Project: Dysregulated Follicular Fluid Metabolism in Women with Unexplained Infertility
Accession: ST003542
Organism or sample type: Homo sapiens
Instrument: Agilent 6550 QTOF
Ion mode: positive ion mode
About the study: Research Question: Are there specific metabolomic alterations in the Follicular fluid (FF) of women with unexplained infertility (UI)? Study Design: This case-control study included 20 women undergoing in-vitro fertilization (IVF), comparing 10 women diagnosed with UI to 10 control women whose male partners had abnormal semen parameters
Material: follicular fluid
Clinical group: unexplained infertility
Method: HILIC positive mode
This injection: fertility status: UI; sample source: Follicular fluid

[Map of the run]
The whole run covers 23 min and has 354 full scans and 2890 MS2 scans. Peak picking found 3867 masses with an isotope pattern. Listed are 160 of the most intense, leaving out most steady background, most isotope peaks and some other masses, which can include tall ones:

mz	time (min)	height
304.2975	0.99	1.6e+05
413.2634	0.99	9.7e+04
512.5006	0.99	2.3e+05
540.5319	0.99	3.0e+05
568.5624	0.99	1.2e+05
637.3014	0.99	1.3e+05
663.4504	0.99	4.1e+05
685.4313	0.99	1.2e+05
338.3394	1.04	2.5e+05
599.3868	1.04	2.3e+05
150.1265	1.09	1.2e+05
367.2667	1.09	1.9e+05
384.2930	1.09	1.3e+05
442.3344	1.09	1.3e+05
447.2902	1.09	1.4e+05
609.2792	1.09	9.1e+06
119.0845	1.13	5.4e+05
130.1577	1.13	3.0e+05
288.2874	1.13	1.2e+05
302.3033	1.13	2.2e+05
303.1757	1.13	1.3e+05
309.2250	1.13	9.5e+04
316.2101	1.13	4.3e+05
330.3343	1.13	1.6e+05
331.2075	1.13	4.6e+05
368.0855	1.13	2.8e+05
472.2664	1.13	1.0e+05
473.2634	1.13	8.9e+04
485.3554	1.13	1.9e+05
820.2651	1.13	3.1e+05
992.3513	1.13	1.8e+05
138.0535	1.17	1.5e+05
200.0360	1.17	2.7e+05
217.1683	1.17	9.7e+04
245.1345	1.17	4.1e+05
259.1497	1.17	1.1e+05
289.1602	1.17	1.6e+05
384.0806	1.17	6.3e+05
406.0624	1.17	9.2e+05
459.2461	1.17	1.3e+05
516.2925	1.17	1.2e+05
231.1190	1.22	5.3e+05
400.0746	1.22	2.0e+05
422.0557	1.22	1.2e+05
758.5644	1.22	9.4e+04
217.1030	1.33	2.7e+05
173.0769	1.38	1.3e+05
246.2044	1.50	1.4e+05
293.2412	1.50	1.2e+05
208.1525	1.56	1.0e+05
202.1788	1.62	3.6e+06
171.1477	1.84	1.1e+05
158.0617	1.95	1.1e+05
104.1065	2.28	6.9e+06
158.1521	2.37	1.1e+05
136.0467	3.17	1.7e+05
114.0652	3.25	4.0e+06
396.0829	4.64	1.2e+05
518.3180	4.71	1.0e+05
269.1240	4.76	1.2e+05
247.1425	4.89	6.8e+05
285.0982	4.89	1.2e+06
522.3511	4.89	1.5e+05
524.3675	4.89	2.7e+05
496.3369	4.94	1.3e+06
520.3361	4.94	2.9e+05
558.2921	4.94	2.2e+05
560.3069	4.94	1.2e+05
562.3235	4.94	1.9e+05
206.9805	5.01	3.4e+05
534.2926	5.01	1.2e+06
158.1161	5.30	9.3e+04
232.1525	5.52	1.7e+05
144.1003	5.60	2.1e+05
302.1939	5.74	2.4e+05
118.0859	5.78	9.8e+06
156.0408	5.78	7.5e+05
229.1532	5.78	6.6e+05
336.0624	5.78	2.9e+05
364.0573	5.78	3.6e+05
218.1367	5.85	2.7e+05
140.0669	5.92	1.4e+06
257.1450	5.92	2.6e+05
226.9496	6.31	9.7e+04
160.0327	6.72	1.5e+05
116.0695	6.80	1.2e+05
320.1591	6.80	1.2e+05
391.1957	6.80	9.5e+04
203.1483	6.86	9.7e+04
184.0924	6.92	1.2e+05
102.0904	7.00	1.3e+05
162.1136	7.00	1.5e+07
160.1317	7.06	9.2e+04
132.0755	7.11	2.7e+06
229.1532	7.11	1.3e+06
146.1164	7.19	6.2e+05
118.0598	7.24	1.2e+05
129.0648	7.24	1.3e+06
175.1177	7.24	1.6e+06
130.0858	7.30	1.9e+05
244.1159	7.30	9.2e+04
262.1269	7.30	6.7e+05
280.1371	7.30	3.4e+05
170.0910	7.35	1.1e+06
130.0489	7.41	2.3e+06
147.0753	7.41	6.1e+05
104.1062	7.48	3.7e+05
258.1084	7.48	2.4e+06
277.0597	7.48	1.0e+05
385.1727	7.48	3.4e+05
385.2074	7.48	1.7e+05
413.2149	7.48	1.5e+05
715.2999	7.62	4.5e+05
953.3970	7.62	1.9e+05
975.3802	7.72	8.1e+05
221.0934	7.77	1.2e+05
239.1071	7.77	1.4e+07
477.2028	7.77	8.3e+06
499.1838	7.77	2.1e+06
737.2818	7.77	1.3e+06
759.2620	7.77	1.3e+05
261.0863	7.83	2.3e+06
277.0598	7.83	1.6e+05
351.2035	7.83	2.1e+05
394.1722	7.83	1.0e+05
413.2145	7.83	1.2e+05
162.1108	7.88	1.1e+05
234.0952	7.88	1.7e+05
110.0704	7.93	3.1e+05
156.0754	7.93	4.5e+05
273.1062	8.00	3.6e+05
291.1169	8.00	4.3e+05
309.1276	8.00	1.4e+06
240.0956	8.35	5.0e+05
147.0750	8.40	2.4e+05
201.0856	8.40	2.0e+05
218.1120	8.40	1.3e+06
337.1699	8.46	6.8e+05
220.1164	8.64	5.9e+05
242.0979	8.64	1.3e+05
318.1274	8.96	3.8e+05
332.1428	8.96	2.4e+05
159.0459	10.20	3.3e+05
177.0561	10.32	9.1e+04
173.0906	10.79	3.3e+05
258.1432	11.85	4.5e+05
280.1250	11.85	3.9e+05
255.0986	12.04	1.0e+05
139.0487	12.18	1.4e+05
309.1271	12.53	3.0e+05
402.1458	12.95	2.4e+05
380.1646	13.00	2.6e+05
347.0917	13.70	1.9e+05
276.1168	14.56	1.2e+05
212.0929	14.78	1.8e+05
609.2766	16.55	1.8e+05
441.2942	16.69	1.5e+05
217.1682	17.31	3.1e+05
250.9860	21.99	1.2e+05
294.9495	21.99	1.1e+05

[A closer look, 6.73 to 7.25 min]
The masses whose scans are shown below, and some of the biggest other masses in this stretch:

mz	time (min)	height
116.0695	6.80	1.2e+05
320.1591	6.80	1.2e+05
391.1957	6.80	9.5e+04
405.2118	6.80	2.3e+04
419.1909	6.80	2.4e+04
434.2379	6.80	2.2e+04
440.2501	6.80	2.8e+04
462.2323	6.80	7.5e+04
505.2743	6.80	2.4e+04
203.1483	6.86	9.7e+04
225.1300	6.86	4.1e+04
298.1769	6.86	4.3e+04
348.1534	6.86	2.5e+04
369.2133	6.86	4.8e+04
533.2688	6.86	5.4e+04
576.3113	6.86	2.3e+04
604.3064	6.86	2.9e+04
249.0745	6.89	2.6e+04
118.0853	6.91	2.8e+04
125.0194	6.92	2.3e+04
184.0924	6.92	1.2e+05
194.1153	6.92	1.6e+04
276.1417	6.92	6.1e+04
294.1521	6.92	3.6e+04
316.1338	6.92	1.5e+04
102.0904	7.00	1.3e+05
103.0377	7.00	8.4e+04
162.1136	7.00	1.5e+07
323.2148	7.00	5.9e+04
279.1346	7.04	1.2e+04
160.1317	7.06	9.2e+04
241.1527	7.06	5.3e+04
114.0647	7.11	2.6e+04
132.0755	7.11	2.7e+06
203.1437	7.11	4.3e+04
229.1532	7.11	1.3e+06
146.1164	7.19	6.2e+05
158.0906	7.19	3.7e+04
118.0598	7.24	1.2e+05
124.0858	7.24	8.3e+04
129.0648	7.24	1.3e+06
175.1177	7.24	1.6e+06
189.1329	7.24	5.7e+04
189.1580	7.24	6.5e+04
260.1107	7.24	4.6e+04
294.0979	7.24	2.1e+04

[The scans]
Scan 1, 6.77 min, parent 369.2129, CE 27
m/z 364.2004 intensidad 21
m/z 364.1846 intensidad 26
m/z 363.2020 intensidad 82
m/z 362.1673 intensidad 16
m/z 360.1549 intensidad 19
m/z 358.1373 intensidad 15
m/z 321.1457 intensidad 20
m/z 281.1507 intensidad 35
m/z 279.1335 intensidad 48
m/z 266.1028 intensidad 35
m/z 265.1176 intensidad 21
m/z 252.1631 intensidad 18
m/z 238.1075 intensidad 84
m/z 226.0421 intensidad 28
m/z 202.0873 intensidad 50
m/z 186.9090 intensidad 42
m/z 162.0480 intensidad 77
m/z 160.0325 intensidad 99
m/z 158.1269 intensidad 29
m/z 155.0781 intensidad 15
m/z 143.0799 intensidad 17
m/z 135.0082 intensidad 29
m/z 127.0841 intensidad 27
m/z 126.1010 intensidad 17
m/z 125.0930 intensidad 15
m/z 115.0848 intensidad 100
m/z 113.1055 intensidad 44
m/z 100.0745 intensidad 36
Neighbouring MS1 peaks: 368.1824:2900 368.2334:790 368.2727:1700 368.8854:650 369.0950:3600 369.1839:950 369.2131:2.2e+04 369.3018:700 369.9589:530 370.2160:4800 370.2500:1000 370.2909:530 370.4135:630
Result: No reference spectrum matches. No formula scored well. Small ions: 158.1269 C7H16N3O+, 143.0799 C6H11N2O2+, 126.1010 C6H12N3+, 115.0848 C5H11N2O+, 113.1055 C6H13N2+.

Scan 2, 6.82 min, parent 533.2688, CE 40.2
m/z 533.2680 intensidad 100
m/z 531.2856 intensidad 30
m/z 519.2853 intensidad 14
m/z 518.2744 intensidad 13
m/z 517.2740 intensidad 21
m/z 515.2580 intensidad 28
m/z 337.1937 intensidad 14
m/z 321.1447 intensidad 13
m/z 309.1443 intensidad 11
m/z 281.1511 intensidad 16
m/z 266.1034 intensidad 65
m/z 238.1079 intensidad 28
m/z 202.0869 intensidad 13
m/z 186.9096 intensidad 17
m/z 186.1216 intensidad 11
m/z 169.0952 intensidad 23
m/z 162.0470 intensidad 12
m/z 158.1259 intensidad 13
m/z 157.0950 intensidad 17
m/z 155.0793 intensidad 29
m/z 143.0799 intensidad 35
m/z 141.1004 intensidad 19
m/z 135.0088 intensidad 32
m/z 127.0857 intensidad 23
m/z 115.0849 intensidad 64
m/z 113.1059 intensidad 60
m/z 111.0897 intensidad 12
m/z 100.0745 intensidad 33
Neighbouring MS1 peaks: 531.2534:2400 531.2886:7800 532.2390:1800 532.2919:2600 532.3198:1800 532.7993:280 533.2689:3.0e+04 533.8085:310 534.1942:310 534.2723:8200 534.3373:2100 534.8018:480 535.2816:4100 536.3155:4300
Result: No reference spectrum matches. Tentative formulas, best first: C23H42N4O8P+, score 0.66; C31H35F2N4O2+, score 0.16; C28H36F3N4O3+, score 0.11. The first would be C23H41N4O8P as [M+H]+. Under C23H42N4O8P+: peaks explained: 515.2580 C23H40N4O7P+, 186.1216 C8H16N3O2+, 169.0952 C8H13N2O2+, 157.0950 C7H13N2O2+, 155.0793 C7H11N2O2+, 143.0799 C6H11N2O2+, 141.1004 C7H13N2O+, 127.0857 C6H11N2O+, 115.0849 C5H11N2O+, 113.1059 C6H13N2+, 100.0745 C5H10NO+. Neutral losses: H2O to 515.2580.

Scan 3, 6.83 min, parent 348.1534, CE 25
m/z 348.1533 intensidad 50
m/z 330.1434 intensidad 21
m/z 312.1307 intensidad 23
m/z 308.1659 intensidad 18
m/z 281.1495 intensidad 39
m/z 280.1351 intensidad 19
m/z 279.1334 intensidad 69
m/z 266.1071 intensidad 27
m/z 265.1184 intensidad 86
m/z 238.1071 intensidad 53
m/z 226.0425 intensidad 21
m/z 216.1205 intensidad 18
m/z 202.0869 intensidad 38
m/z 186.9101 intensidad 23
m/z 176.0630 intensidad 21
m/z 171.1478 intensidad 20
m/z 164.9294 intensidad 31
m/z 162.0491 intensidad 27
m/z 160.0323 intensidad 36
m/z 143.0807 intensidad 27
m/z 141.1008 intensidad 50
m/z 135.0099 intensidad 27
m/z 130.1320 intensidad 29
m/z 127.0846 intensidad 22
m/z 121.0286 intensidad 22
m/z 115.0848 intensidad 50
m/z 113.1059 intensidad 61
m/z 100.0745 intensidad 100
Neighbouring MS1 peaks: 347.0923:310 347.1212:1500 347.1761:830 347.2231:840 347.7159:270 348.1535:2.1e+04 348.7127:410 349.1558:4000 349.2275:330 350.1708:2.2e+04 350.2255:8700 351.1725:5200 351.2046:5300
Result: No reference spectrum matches. No formula scored well. Neutral losses: H2O to 330.1434, 2 H2O to 312.1307. Small ions: 130.1320 C6H16N3+, 115.0848 C5H11N2O+, 113.1059 C6H13N2+.

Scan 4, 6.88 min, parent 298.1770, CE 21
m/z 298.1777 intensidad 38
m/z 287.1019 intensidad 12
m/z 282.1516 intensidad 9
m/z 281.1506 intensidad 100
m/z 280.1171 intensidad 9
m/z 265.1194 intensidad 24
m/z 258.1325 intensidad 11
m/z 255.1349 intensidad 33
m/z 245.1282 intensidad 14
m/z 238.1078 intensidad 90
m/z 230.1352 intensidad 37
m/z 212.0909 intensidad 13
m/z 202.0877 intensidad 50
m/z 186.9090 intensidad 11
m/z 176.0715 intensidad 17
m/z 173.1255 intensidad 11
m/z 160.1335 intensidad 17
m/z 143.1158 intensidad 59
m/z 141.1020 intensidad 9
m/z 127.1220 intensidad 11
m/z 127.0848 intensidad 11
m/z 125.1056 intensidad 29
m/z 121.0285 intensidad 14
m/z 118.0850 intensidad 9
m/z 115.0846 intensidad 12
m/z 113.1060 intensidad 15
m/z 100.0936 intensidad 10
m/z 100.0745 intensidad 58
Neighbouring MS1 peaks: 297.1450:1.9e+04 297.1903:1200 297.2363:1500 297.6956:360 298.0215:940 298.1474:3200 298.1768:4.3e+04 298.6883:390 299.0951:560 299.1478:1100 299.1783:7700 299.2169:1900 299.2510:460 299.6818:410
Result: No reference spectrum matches. Tentative formulas, best first: C11H28N3O4S+, score 0.75. The first would be C11H27N3O4S as [M+H]+. Under C11H28N3O4S+: assigned product ions: 281.1506 C11H25N2O4S+, 255.1349 C9H23N2O4S+, 238.1078 C9H20NO4S+, 202.0877 C9H16NO2S+, 143.1158 C7H15N2O+, 141.1020 C7H13N2O+, 127.1220 C7H15N2+, 127.0848 C6H11N2O+, 125.1056 C7H13N2+, 118.0850 C5H12NO2+, 113.1060 C6H13N2+, 100.0745 C5H10NO+. Neutral losses: NH3 to 281.1506.

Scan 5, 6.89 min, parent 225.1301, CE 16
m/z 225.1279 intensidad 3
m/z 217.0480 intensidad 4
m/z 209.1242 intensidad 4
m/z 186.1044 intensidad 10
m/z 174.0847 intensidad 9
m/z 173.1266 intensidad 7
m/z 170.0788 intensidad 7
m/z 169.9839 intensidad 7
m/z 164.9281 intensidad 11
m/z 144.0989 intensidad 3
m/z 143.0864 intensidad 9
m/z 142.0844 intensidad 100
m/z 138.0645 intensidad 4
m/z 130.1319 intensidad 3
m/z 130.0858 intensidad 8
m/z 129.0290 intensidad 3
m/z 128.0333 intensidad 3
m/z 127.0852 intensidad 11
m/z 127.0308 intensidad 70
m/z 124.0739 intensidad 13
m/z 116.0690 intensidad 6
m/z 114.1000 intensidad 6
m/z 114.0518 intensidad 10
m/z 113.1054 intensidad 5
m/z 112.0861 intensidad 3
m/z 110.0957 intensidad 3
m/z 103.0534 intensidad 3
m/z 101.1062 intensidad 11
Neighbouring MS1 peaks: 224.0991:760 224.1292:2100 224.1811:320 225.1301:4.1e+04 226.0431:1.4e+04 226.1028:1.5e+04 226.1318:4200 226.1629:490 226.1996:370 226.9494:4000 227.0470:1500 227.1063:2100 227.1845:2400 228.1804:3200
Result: Best ion formula, uncertain: C8H18N4NaO2+. Another ion of the same compound would help confirm this.
Fragment ions:
  101.1062: C5H13N2+
  113.1054: C6H13N2+
  114.0518: C3H9NNaO2+
  116.0690: C5H10NO2+
  124.0739: C7H10NO+
  127.0852: C6H11N2O+
  130.0858: C6H12NO2+
  142.0844: C7H12NO2+
  173.1266: C8H17N2O2+
  225.1279: precursor

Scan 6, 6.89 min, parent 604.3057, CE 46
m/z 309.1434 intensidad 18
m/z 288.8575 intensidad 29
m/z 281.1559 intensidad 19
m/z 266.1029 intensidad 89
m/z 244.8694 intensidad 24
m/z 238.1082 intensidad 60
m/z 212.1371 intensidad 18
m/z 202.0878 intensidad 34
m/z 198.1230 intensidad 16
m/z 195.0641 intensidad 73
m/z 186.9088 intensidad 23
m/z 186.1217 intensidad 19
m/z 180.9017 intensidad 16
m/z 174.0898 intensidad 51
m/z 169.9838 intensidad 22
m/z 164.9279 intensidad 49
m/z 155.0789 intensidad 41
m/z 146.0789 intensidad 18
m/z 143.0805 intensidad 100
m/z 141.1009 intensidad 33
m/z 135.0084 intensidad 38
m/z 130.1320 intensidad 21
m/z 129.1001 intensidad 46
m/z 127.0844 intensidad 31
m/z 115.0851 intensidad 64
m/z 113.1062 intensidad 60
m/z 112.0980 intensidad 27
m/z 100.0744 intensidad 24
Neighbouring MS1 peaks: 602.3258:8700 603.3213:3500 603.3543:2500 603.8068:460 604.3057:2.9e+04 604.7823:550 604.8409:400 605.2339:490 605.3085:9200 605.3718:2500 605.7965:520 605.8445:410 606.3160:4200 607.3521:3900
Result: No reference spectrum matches. No formula scored well. Small ions: 143.0805 C6H11N2O2+, 130.1320 C6H16N3+, 115.0851 C5H11N2O+, 113.1062 C6H13N2+.

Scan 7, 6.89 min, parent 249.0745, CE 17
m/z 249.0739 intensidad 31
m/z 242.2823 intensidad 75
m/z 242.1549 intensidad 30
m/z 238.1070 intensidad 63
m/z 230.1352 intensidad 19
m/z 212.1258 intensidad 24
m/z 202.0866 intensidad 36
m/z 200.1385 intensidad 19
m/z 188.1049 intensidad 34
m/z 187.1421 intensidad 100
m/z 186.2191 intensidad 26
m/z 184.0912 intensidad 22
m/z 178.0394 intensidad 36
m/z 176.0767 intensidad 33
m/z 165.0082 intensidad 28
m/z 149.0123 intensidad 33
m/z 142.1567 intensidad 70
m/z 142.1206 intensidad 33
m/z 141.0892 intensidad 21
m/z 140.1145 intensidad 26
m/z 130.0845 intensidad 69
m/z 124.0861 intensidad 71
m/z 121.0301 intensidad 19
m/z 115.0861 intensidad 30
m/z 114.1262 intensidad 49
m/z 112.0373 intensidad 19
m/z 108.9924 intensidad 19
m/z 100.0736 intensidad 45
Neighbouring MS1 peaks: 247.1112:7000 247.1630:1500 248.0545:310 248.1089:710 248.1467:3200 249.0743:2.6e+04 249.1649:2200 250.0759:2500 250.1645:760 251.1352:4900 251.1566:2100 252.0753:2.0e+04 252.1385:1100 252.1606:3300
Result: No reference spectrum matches. No formula scored well. Small ions: 115.0861 C5H11N2O+.

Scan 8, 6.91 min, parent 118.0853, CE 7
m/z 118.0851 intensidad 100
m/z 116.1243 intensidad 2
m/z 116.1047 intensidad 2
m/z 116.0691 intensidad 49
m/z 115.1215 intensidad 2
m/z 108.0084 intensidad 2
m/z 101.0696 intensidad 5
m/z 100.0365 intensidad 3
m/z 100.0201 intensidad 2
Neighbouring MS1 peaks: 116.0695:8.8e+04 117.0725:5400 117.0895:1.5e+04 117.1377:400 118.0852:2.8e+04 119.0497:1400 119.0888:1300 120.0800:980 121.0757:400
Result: Composition C5H12NO2+; not identified further. A better scan would help confirm this.

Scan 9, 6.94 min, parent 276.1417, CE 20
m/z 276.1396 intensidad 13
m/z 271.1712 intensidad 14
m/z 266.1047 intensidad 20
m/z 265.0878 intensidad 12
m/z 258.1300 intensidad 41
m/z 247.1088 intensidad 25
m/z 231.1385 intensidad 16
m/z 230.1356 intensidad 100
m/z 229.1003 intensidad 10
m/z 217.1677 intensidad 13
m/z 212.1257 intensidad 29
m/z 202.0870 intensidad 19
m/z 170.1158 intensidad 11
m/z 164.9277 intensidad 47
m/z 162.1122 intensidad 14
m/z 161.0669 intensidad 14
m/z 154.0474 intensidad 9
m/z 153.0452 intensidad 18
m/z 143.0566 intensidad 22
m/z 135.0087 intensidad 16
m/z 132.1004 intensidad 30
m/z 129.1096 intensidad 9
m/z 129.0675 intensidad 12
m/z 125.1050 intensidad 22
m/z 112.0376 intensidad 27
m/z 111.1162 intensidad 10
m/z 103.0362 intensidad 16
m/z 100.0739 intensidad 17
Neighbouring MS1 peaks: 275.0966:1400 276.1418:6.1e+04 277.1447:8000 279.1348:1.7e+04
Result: Best ion formula, uncertain: C12H22NO6+.
Fragment ions:
  100.0739: C5H10NO+
  111.1162: C8H15+
  112.0376: C5H6NO2+
  132.1004: C6H14NO2+
  170.1158: C9H16NO2+
  212.1257: C11H18NO3+
  230.1356: C11H20NO4+
  258.1300: C12H20NO5+
  276.1396: precursor

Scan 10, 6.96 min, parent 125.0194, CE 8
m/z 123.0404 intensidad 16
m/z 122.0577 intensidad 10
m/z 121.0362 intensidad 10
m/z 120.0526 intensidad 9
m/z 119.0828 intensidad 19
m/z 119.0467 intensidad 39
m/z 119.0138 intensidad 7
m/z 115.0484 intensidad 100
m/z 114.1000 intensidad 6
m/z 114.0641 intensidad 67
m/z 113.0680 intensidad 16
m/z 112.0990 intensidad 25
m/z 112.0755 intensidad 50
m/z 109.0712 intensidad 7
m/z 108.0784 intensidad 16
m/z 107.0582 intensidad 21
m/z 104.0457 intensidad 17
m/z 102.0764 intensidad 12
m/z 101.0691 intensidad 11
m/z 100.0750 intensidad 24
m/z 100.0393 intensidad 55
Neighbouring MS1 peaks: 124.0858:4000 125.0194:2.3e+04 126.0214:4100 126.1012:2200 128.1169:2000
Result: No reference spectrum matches. No formula scored well.

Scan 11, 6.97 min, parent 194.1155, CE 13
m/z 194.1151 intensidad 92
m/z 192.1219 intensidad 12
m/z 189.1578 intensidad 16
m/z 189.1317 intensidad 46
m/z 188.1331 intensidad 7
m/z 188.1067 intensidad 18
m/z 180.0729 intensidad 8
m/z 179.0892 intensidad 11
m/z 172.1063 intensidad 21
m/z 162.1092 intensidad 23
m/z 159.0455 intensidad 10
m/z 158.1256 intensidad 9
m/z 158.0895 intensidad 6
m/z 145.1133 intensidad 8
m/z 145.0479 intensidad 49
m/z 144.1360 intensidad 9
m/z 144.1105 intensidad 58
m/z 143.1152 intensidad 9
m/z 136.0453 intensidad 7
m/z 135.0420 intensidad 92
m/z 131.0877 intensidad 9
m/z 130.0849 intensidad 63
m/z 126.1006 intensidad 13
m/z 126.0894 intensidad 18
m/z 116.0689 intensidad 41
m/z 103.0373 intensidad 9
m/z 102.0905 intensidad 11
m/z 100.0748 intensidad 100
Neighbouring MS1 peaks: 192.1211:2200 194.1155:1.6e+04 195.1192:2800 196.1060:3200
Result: Best ion formula, uncertain: C11H16NO2+. The call may need more than this one scan.
Fragment ions:
  100.0748: C5H10NO+
  102.0905: C5H12NO+
  116.0689: C5H10NO2+
  126.0894: C7H12NO+
  130.0849: C6H12NO2+
  135.0420: C8H7O2+
  194.1151: precursor

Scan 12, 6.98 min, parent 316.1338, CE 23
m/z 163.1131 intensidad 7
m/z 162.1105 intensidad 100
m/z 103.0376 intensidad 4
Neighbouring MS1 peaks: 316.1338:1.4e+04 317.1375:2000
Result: C12H23NNaO7+; most likely C12H23NO7 as [M+Na]+. No structure assigned. Another ion of the same compound would help confirm this.
Fragment ions:
  162.1105: C7H16NO3+

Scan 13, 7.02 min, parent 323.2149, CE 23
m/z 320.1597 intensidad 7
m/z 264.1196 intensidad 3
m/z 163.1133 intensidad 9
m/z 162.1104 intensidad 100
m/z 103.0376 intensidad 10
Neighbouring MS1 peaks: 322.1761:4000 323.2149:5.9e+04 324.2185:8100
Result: Possibly a dimer of the ion at 162.1104. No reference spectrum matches. Tentative formulas, best first: C14H31N2O6+, score 0.16. Small ions: 103.0376 C4H7O3+.

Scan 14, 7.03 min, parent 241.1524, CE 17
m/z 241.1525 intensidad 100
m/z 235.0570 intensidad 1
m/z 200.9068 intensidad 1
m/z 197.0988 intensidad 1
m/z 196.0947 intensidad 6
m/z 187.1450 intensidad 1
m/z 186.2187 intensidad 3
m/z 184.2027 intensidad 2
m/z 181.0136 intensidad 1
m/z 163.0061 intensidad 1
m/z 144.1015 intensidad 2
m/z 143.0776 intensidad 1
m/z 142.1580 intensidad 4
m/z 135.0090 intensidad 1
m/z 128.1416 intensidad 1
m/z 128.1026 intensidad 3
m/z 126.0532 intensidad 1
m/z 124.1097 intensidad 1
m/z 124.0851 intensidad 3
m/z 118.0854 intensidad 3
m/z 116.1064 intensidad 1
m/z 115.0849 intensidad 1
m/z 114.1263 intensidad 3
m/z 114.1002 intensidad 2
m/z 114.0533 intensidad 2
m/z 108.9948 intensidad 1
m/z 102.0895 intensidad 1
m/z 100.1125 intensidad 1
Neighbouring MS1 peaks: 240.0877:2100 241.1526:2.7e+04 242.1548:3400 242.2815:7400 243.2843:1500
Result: Best ion formula, uncertain: C12H21N2O3+. The call may need more than this one scan.

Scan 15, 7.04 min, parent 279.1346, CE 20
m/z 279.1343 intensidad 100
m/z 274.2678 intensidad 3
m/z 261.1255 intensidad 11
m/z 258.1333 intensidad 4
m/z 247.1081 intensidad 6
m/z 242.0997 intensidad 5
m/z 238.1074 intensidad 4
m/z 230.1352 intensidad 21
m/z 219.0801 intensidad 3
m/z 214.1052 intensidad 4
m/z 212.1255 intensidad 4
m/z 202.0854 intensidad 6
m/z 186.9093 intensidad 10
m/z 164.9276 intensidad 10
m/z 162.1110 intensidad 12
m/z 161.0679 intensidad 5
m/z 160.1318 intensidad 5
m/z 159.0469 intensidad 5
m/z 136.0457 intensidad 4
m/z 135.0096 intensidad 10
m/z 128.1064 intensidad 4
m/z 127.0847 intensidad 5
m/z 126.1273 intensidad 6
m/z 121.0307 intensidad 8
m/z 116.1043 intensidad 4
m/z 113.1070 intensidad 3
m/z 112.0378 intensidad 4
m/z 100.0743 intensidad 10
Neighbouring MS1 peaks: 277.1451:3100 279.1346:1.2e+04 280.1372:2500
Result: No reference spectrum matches. No formula scored well. Neutral losses: CH4O to 247.1081. Small ions: 128.1064 C7H14NO+, 126.1273 C8H16N+, 113.1070 C6H13N2+.

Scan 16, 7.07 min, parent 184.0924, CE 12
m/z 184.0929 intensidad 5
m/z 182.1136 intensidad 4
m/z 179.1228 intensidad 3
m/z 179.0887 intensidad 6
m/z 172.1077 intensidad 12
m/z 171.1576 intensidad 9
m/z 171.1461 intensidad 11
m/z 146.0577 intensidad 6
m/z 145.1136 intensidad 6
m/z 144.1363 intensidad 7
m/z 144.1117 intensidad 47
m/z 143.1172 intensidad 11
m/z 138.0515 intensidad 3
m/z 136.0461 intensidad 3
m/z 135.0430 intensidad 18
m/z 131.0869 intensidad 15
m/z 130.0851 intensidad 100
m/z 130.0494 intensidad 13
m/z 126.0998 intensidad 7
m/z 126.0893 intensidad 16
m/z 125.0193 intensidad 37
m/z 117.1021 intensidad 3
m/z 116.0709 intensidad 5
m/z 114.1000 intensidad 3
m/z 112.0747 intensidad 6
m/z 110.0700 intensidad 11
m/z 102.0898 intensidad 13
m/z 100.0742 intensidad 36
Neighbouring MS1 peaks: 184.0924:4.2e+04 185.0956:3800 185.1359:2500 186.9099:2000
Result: C7H15NNaO3+; most likely C7H15NO3 as [M+Na]+. No structure assigned. Another ion of the same compound would help confirm this.
Fragment ions:
  100.0742: C5H10NO+
  102.0898: C5H12NO+
  112.0747: C6H10NO+
  125.0193: C4H6NaO3+
  130.0851: C6H12NO2+
  184.0929: precursor

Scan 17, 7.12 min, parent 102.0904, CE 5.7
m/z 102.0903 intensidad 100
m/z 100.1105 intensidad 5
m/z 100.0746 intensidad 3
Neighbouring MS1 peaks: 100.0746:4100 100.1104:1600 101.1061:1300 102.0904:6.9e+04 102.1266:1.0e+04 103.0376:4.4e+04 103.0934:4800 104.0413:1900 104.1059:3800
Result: Elutes with scan 16, which has this ion among its fragments, so it may be a piece formed before the scan. Going by this scan only: Best ion formula, uncertain: C5H12NO+.

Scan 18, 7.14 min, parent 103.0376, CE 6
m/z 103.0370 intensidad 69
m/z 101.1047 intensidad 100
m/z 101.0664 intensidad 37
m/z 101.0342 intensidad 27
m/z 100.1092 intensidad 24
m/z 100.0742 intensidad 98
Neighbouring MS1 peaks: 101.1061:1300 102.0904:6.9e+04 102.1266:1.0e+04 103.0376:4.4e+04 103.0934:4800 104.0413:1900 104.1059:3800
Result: Best ion formula, uncertain: C4H7O3+. May be an in-source fragment.

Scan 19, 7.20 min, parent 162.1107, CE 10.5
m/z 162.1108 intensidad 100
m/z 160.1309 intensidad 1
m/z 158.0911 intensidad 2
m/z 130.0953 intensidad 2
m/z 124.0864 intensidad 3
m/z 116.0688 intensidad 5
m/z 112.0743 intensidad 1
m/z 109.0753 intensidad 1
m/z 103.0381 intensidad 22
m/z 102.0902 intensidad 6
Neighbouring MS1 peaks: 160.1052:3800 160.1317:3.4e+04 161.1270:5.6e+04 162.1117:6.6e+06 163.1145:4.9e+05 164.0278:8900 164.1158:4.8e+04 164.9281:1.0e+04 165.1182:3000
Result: Composition C7H16NO3+; not identified further.
Fragment ions:
  102.0902: C5H12NO+
  103.0381: C4H7O3+
  116.0688: C5H10NO2+
  162.1108: precursor

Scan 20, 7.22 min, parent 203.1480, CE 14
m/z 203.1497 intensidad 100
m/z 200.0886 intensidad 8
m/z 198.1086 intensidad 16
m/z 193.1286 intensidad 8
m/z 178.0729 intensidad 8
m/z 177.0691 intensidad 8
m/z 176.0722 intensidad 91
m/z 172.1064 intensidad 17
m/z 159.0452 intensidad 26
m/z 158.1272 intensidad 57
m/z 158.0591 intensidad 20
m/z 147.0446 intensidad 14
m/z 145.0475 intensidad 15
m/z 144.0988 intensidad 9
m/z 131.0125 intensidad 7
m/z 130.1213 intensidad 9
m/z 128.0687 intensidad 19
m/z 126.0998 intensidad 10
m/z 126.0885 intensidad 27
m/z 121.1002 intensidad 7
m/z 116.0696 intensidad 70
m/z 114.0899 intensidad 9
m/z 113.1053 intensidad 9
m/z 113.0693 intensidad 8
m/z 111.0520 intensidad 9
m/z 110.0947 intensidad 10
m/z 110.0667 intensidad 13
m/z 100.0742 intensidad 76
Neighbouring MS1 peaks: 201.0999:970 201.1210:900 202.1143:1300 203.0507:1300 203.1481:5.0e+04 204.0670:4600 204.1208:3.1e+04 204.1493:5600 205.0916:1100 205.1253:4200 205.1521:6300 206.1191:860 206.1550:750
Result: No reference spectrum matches. No formula scored well. Neutral losses: CH5N to 172.1064, CH3NO to 158.1272. Small ions: 158.1272 C7H16N3O+, 116.0696 C5H10NO2+, 113.0693 C5H9N2O+.

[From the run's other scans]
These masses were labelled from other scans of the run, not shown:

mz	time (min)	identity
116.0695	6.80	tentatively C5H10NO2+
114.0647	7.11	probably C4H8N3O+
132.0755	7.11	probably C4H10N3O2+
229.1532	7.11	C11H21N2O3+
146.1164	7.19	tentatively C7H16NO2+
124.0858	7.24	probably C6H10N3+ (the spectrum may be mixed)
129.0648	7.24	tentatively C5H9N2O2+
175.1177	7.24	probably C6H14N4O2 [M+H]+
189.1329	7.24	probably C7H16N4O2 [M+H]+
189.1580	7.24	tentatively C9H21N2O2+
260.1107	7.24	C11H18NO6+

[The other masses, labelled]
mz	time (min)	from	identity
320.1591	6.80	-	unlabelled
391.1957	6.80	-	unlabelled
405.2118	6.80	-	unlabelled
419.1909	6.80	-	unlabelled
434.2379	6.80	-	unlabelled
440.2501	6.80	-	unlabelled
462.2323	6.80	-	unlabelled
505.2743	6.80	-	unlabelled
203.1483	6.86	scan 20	unlabelled
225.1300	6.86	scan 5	tentatively C8H18N4NaO2+
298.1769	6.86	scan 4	unlabelled
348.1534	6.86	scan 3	unlabelled
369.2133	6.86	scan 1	unlabelled
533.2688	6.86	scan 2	unlabelled
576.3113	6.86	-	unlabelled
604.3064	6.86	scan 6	unlabelled
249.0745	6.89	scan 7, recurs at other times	unlabelled (perhaps background, or a peak's tail)
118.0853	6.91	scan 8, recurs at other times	probably C5H12NO2+ (perhaps background, or a peak's tail)
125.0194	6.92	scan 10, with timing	probably an in-source fragment of the molecule that gives 184.0924 (C7H15NO3)
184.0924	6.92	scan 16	probably C7H15NO3 [M+Na]+
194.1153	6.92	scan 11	tentatively C11H16NO2+
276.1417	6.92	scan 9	tentatively C12H22NO6+
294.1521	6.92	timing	probably [M+H]+ of the molecule that gives 316.1338 (C12H23NO7)
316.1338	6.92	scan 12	probably C12H23NO7 [M+Na]+
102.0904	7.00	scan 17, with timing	C5H12NO+, probably an in-source fragment of the molecule that gives 184.0924 (C7H15NO3)
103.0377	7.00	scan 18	tentatively C4H7O3+
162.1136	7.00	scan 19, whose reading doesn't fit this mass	unlabelled
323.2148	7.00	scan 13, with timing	probably [2M+H]+ of the molecule that gives 184.0924 (C7H15NO3)
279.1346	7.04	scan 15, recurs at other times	unlabelled (perhaps background, or a peak's tail)
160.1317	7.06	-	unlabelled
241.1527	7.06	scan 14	tentatively C12H21N2O3+
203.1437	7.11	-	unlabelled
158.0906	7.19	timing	probably [M+H-NH3]+ of the molecule that gives 175.1177 (C6H14N4O2)
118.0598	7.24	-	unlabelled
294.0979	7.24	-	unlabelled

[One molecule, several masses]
- At 6.92 min, 4 masses probably come from one molecule, C7H15NO3: 184.0924 [M+Na]+, 323.2148 [2M+H]+, 102.0904 fragment and 125.0194 fragment.
- At 6.92 min, 2 masses probably come from one molecule, C12H23NO7: 316.1338 [M+Na]+ and 294.1521 [M+H]+.
- At 7.24 min, 2 masses probably come from one molecule, C6H14N4O2: 175.1177 [M+H]+ and 158.0906 [M+H-NH3]+.